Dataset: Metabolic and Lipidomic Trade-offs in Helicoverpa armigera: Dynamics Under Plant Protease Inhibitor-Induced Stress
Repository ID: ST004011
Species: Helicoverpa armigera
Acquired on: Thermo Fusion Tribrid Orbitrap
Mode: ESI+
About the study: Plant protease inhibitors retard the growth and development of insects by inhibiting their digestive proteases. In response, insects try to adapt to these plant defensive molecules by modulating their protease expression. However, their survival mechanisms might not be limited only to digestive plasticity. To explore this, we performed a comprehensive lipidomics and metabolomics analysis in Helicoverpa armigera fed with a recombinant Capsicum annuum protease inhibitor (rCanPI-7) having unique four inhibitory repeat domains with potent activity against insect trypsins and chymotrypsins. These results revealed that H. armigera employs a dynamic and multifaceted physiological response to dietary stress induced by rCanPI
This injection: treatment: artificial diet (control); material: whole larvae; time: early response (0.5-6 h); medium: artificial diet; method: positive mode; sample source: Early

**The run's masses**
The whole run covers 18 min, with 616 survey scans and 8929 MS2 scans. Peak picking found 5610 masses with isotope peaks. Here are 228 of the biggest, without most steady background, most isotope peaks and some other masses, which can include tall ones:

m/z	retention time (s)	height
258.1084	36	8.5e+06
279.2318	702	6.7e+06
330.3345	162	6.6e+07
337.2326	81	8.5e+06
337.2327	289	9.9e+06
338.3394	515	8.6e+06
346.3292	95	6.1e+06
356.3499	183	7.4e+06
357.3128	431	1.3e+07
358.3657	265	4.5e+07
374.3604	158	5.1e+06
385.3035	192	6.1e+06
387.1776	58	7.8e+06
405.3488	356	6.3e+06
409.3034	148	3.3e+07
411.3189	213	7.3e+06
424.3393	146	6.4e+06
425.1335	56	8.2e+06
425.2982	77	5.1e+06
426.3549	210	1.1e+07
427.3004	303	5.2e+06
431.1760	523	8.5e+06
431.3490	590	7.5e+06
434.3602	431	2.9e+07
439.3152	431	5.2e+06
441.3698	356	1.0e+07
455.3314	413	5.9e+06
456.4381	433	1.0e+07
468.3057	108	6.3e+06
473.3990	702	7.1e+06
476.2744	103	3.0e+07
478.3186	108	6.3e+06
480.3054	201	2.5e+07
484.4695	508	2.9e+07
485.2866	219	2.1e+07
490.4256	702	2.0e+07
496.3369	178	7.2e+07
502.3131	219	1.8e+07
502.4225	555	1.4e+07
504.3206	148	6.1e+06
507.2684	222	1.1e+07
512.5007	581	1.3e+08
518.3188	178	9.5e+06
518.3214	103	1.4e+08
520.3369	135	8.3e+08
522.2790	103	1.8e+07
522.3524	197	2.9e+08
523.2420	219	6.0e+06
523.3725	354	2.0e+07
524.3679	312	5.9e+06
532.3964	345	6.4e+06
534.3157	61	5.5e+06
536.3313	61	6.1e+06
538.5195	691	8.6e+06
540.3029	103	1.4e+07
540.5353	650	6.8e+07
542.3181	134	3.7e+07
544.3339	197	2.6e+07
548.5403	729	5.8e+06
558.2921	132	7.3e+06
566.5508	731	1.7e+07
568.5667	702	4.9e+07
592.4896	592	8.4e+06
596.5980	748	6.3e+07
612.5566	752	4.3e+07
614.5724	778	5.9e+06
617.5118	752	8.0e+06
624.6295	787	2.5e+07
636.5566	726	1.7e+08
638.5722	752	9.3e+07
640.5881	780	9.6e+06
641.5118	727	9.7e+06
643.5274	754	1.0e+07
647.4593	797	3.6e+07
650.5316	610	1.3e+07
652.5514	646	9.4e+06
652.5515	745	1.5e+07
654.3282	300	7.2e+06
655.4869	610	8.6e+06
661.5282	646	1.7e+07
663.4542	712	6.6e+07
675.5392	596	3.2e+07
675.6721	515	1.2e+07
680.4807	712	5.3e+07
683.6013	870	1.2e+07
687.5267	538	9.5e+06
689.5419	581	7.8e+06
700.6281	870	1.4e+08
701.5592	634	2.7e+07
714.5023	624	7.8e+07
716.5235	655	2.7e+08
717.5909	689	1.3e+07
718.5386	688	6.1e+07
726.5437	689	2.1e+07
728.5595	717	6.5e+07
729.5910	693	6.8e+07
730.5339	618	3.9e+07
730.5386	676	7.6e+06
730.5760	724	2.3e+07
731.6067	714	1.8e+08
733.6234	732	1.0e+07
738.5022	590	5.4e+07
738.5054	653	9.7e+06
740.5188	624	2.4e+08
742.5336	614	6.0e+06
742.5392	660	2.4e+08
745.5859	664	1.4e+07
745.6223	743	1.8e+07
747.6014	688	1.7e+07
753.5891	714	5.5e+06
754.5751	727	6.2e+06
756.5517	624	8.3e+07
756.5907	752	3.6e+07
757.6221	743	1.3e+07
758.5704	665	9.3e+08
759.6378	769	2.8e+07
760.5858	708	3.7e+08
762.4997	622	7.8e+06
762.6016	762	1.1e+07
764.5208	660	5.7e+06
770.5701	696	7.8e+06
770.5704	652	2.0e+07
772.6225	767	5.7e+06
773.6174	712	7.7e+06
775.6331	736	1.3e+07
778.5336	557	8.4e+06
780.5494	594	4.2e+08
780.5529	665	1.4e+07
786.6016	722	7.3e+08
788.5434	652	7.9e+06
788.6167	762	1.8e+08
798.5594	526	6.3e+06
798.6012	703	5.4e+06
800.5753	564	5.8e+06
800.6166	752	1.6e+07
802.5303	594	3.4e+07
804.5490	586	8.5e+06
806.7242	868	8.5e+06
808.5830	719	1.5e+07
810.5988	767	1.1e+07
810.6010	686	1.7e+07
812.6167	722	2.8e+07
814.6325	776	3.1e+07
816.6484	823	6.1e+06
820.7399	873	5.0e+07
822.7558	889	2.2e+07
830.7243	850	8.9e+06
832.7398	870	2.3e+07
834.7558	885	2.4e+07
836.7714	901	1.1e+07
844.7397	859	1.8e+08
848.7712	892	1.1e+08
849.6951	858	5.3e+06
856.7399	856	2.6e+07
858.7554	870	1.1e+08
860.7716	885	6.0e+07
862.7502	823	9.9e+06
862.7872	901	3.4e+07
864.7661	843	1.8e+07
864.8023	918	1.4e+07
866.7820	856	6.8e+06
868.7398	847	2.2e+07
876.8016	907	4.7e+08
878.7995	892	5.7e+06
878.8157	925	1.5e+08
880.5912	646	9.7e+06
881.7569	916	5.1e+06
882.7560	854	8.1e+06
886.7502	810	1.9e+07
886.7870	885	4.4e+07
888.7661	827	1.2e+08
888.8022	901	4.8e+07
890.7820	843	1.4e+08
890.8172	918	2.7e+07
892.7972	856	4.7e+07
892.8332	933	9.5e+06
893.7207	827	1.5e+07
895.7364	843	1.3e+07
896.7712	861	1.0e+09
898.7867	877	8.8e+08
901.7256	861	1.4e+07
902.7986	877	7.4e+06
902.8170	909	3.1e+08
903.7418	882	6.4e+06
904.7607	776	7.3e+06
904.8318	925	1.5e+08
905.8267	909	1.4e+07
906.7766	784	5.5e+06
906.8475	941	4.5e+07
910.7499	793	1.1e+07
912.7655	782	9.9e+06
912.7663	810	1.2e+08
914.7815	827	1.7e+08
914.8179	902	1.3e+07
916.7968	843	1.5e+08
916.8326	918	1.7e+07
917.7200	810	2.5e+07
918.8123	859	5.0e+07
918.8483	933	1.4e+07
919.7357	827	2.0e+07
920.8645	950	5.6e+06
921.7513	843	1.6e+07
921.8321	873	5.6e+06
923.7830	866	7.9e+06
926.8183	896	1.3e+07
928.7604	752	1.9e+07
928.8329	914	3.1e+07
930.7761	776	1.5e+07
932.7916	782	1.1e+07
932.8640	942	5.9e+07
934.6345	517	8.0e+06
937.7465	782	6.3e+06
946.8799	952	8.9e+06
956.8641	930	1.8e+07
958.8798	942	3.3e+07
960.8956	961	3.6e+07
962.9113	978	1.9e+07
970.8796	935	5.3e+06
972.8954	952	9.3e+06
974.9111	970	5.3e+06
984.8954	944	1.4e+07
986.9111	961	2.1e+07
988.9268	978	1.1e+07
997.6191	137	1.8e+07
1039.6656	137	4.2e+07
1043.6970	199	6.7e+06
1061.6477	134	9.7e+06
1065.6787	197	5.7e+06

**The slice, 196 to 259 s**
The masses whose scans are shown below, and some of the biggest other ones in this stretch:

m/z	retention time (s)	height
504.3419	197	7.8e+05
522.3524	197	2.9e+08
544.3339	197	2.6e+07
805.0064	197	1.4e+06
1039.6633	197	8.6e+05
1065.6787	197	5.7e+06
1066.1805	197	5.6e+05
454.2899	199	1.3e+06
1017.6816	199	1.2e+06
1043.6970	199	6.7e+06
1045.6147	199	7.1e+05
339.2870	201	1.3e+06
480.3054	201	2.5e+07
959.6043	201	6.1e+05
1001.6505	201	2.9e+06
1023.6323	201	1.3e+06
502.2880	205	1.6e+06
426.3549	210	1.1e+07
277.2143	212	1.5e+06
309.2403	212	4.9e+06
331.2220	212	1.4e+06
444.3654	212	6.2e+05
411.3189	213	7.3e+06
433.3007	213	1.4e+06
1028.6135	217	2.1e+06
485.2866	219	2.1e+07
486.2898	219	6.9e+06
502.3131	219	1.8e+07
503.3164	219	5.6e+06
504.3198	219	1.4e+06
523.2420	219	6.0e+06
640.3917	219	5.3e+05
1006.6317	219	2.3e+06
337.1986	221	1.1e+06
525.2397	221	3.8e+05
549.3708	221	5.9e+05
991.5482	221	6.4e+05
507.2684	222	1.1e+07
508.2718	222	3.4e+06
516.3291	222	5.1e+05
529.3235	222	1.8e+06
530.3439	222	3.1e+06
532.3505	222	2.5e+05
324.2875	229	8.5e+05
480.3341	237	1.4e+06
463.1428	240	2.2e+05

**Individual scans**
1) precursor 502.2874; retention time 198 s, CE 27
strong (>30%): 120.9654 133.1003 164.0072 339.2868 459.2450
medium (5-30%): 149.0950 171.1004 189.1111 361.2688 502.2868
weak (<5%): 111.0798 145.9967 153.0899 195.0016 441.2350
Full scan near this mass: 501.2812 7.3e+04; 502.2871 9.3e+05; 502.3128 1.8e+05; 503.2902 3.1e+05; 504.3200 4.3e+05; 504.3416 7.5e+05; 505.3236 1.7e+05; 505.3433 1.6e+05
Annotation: C23H46NO7P, [M+Na]+: LPE 18:1 or an isomer (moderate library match).
Peak formulas, by exact mass:
145.9967 C2H6NNaO3P+
164.0072 C2H8NNaO4P+
195.0016 C3H9NaO6P+
361.2688 C21H38NaO3+
441.2350 C21H39NaO6P+
459.2450 C21H41NaO7P+
502.2868 C23H46NNaO7P+ precursor

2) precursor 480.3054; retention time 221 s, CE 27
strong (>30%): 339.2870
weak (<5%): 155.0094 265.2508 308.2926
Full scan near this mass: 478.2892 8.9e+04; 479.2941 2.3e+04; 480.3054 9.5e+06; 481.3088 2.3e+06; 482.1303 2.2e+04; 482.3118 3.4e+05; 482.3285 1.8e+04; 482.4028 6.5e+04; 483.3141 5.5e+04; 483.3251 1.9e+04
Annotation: This mass peaks at the same time as that of scan 1, and together they fit one molecule, C23H46NO7P, as [M+Na]+ there and [M+H]+ here. [M+H]+ of LPE 18:1, C23H46NO7P; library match, given at the level the spectrum supports.
Peak formulas, by exact mass:
265.2508 C18H33O+
308.2926 C20H38NO+
339.2870 C21H39O3+

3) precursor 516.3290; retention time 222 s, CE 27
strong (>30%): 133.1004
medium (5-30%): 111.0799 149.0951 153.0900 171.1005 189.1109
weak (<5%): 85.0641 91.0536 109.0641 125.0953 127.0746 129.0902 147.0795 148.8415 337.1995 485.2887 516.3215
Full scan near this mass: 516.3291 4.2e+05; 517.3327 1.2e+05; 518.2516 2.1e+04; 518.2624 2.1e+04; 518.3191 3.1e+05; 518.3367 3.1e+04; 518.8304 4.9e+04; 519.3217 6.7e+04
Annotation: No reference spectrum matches. Ranked ion formulas (unconfirmed): C30H46NO6+ 0.15. Small ions: 133.1004 C10H13+.

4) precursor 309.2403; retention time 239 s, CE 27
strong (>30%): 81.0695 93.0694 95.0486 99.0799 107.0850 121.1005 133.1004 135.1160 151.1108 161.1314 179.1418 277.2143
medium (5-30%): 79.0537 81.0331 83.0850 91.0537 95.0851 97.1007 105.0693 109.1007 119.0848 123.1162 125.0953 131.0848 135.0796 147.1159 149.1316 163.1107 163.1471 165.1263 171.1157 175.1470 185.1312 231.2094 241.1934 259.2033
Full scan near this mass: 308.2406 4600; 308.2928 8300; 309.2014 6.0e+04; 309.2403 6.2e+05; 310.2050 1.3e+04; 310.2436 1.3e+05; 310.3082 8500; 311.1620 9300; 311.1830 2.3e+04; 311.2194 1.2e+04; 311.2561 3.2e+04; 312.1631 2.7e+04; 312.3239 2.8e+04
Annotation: Probably FA 18:3;O methyl ester, C19H32O3, as [M+H]+.
Peak formulas, by exact mass:
79.0537 C6H7+
81.0331 C5H5O+
81.0695 C6H9+
83.0850 C6H11+
91.0537 C7H7+
93.0694 C7H9+
95.0486 C6H7O+
95.0851 C7H11+
97.1007 C7H13+
99.0799 C6H11O+
105.0693 C8H9+
107.0850 C8H11+
109.1007 C8H13+
119.0848 C9H11+
121.1005 C9H13+
123.1162 C9H15+
125.0953 C8H13O+
131.0848 C10H11+
133.1004 C10H13+
135.0796 C9H11O+
135.1160 C10H15+
147.1159 C11H15+
149.1316 C11H17+
151.1108 C10H15O+
161.1314 C12H17+
163.1107 C11H15O+
163.1471 C12H19+
165.1263 C11H17O+
175.1470 C13H19+
179.1418 C12H19O+
231.2094 C17H27+
241.1934 C18H25+
259.2033 C18H27O+
277.2143 C18H29O2+

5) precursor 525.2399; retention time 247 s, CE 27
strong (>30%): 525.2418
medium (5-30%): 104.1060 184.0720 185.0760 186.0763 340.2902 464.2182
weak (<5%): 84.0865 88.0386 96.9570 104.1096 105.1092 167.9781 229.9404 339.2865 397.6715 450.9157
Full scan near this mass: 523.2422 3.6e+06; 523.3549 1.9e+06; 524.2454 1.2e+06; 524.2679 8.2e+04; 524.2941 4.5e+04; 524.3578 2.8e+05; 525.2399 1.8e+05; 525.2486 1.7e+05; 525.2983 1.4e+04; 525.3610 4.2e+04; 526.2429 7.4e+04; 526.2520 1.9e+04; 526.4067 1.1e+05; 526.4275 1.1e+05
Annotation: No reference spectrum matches. No formula scored well. Small ions: 104.1060 C5H14NO+, 88.0386 C3H6NO2+. Often a marker: 104.1060 (choline); isomers are possible. The spectrum may be mixed.

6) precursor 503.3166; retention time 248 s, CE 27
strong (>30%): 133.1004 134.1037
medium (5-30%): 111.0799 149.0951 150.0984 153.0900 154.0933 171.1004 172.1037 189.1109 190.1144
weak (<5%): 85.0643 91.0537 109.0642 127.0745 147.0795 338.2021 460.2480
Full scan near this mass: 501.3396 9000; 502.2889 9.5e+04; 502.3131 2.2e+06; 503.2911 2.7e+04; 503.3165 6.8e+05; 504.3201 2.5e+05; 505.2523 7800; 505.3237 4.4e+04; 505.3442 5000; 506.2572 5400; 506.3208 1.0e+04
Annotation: [M+NH4]+ of C29H40O6, probably CCCc1ccc(C2OC(C(O)CO)C3OC(c4ccc(CCC)cc4)OC(CCC)C3O2)cc1. Likely class: Benzene and substituted derivatives. What was isolated is the M+1 isotope of that ion.

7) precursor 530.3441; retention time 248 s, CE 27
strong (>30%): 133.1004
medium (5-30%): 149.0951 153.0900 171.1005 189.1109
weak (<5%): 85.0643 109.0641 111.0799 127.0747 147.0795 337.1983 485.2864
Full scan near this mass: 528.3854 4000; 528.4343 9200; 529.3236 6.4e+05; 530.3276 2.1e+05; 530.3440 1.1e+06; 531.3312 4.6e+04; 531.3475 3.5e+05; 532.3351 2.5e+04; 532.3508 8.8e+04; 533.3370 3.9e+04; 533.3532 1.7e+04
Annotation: Likely formula C31H44O6 ([M+NH4]+, ion C31H48NO6+). Likely class: Benzene and substituted derivatives.
Peak formulas, by exact mass:
111.0799 C7H11O+
133.1004 C10H13+
149.0951 C10H13O+
153.0900 C9H13O2+
171.1005 C9H15O3+
189.1109 C9H17O4+

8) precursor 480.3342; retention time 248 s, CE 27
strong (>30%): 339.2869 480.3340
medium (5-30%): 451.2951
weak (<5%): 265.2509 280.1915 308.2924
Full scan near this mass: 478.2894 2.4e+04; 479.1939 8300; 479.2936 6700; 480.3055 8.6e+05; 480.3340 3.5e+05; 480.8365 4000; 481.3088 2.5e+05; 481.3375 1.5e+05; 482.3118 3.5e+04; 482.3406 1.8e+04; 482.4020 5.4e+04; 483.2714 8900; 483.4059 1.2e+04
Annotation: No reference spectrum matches. No formula scored well. The spectrum may be mixed.

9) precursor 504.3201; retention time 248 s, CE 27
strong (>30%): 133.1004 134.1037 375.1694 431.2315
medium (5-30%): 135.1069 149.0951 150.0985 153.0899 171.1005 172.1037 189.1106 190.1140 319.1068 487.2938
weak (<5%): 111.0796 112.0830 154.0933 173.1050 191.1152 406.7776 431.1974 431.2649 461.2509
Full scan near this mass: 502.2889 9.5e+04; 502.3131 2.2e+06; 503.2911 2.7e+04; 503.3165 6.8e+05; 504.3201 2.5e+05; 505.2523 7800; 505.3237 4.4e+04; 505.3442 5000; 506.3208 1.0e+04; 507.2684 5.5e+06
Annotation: Ion formula probably C29H44NO6+. What was isolated is the M+2 isotope of that ion.

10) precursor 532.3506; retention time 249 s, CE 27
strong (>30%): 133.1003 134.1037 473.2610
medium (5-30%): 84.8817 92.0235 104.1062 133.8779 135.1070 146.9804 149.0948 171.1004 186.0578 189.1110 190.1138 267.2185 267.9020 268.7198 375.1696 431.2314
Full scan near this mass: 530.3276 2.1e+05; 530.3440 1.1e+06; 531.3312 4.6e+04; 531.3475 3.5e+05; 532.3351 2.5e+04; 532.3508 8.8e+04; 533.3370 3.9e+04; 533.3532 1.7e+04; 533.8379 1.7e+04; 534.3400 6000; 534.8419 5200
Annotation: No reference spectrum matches. No formula scored well. Small ions: 133.1003 C10H13+, 104.1062 C5H14NO+. Often a marker: 104.1062 (choline); isomers are possible.

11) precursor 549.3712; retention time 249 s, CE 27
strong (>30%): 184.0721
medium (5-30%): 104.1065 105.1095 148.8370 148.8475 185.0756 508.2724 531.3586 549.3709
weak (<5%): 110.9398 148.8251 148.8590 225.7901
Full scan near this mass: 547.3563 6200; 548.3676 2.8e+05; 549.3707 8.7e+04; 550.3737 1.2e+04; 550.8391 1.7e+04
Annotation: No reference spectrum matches. No formula scored well. Losses from the precursor: H2O to 531.3586. Small ions: 104.1065 C5H14NO+. Often a marker: 104.1065 (choline); isomers are possible.

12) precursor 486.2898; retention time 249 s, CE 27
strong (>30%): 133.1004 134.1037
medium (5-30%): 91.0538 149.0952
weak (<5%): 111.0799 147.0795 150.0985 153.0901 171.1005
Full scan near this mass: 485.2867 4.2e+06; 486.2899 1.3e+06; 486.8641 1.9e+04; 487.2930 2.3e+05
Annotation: Tentatively CCCc1ccc(C2OC(C(O)CO)C3OC(c4ccc(CCC)cc4)OC(CCC)C3O2)cc1 (C29H40O6, [M+H]+). What was isolated is the M+1 isotope of that ion.

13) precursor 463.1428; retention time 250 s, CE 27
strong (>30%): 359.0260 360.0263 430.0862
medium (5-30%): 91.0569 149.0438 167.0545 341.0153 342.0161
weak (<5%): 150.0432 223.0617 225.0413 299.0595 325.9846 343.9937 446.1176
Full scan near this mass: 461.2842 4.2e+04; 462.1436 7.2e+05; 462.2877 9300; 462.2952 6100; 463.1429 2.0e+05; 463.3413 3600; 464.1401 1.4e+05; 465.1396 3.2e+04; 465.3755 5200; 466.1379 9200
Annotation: Reads as siloxane background ion. This scan alone may not settle the call.

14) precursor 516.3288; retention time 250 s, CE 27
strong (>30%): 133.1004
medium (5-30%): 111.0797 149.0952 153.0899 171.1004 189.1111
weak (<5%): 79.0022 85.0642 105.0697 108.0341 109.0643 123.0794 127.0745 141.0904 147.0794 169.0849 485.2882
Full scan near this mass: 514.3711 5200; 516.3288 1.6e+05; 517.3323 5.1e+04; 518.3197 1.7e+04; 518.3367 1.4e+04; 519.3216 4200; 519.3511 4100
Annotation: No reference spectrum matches. Ranked ion formulas (unconfirmed): C30H46NO6+ 0.17; C25H46N3O8+ 0.08. Small ions: 133.1004 C10H13+.

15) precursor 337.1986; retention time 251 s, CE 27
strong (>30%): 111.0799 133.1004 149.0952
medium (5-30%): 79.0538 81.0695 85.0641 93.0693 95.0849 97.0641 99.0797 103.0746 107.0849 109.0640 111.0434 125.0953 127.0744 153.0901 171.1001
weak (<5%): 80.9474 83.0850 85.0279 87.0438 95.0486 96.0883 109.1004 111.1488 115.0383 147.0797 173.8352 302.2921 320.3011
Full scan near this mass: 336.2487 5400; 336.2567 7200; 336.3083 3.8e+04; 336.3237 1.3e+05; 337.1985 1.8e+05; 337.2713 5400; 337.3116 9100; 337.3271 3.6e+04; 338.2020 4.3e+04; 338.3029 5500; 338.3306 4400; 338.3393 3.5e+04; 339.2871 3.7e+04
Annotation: Ion formula probably C19H29O5+. Possibly formed in the source.
Peak formulas, by exact mass:
79.0538 C6H7+
81.0695 C6H9+
83.0850 C6H11+
85.0279 C4H5O2+
85.0641 C5H9O+
87.0438 C4H7O2+
93.0693 C7H9+
95.0486 C6H7O+
95.0849 C7H11+
97.0641 C6H9O+
99.0797 C6H11O+
103.0746 C5H11O2+
107.0849 C8H11+
109.0640 C7H9O+
109.1004 C8H13+
111.0434 C6H7O2+
111.0799 C7H11O+
115.0383 C5H7O3+
125.0953 C8H13O+
127.0744 C7H11O2+
133.1004 C10H13+
149.0952 C10H13O+
153.0901 C9H13O2+
171.1001 C9H15O3+

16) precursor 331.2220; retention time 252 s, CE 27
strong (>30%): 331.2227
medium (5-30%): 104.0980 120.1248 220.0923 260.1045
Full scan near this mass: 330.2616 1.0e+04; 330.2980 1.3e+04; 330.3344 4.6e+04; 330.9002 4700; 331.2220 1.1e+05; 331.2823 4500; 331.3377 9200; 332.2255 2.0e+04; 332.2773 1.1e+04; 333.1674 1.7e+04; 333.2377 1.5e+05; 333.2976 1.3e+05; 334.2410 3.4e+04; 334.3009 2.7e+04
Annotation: This mass peaks at the same time as that of scan 4, and the two masses fit one molecule, C19H32O3, as [M+H]+ there and [M+Na]+ here. The ion is then C19H32NaO3+.

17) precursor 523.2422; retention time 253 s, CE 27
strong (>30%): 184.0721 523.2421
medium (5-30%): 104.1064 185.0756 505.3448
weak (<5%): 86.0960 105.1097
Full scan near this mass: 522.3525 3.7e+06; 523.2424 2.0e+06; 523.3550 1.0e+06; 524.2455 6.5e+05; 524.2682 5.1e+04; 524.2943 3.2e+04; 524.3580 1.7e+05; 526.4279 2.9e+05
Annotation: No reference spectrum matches. Ranked ion formulas (unconfirmed): C27H36N2NaO7+ 0.11. Small ions: 104.1064 C5H14NO+. Often a marker: 104.1064 (choline); isomers are possible.

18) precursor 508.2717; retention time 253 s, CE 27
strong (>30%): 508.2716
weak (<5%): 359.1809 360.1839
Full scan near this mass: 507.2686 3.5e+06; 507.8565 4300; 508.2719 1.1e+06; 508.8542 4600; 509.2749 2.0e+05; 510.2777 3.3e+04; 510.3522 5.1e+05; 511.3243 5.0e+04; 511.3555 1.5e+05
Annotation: [M+Na]+ of C29H40O6; a weak lead is CCCc1ccc(C2OC(C(O)CO)C3OC(c4ccc(CCC)cc4)OC(CCC)C3O2)cc1 or something close to it. What was isolated is the M+1 isotope of that ion.

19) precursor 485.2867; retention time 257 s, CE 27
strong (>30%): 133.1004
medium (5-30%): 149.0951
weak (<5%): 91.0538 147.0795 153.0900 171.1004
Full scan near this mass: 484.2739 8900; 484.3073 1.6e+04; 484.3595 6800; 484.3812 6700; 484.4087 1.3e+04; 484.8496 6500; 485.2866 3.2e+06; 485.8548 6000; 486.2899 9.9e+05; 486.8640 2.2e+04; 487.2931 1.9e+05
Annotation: C29H40O6, [M+H]+: c1(C2OC(C(O)CO)C3OC(c4ccc(CCC)cc4)OC(CCC)C3O2)ccc(CCC)cc1 or an isomer (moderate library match).
Peak formulas, by exact mass:
91.0538 C7H7+
133.1004 C10H13+
147.0795 C10H11O+
149.0951 C10H13O+
153.0900 C9H13O2+

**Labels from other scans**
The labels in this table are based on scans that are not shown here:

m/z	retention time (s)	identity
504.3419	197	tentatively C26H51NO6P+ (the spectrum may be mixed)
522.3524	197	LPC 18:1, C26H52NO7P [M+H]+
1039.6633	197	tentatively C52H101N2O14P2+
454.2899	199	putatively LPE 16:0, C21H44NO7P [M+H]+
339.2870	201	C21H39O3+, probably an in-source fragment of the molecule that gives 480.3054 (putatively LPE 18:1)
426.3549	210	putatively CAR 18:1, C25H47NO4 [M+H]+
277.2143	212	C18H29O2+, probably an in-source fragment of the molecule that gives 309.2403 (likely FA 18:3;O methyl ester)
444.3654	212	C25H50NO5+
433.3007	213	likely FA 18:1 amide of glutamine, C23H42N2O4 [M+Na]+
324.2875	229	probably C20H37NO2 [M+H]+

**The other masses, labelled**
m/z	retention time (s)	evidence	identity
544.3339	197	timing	probably [M+Na]+ of the molecule that gives 522.3524 (LPC 18:1)
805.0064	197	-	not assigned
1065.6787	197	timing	probably [2M+Na]+ of the molecule that gives 522.3524 (LPC 18:1)
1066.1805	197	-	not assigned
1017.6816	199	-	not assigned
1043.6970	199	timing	probably [2M+H]+ of the molecule that gives 522.3524 (LPC 18:1)
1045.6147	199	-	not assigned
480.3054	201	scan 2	putatively LPE 18:1, C23H46NO7P [M+H]+
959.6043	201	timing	probably [2M+H]+ of the molecule that gives 480.3054 (putatively LPE 18:1)
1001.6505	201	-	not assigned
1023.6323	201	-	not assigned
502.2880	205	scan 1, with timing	probably [M+Na]+ of the molecule that gives 480.3054 (putatively LPE 18:1)
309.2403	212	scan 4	likely FA 18:3;O methyl ester, C19H32O3 [M+H]+
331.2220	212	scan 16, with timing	probably [M+Na]+ of the molecule that gives 309.2403 (likely FA 18:3;O methyl ester)
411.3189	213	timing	probably [M+H]+ of the molecule that gives 433.3007 (likely FA 18:1 amide of glutamine)
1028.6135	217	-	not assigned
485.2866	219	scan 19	tentatively CCCc1ccc(C2OC(C(O)CO)C3OC(c4ccc(CCC)cc4)OC(CCC)C3O2)cc1 or an isomer, C29H40O6 [M+H]+
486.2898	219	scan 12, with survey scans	probably an isotope peak of 485.2866
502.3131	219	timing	probably [M+NH4]+ of the molecule that gives 485.2866 (C29H40O6)
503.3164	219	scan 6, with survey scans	probably an isotope peak of 502.3131
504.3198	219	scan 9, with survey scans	probably an isotope peak of 502.3131
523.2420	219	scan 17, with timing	probably [M+K]+ of the molecule that gives 485.2866 (C29H40O6)
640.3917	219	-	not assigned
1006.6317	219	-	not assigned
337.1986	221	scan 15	tentatively C19H29O5+
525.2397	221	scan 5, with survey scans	probably an isotope peak of 523.2420
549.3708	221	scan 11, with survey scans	probably an isotope peak of 548.3675
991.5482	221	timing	probably [2M+Na]+ of the molecule that gives 485.2866 (C29H40O6)
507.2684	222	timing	probably [M+Na]+ of the molecule that gives 485.2866 (C29H40O6)
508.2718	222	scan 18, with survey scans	probably an isotope peak of 507.2684
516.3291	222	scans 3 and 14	not assigned
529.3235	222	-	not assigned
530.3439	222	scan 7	probably C31H44O6 [M+NH4]+
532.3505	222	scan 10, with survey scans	probably an isotope peak of 530.3439
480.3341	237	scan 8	not assigned
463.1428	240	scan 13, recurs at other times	probably a siloxane background ion (perhaps background, or a peak's tail)

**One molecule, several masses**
- At 197 s, 4 masses probably come from one molecule, LPC 18:1 (C26H52NO7P): 522.3524 [M+H]+, 544.3339 [M+Na]+, 1043.6970 [2M+H]+ and 1065.6787 [2M+Na]+.
- At 201 s, 4 masses probably come from one molecule, putatively LPE 18:1 (C23H46NO7P): 480.3054 [M+H]+, 502.2880 [M+Na]+, 959.6043 [2M+H]+ and 339.2870 fragment.
- At 212 s, 3 masses probably come from one molecule, likely FA 18:3;O methyl ester (C19H32O3): 309.2403 [M+H]+, 331.2220 [M+Na]+ and 277.2143 fragment.
- At 213 s, 2 masses probably come from one molecule, likely FA 18:1 amide of glutamine (C23H42N2O4): 433.3007 [M+Na]+ and 411.3189 [M+H]+.
- At 219 s, 5 masses probably come from one molecule, tentatively CCCc1ccc(C2OC(C(O)CO)C3OC(c4ccc(CCC)cc4)OC(CCC)C3O2)cc1 or an isomer (C29H40O6): 485.2866 [M+H]+, 507.2684 [M+Na]+, 502.3131 [M+NH4]+, 523.2420 [M+K]+ and 991.5482 [2M+Na]+.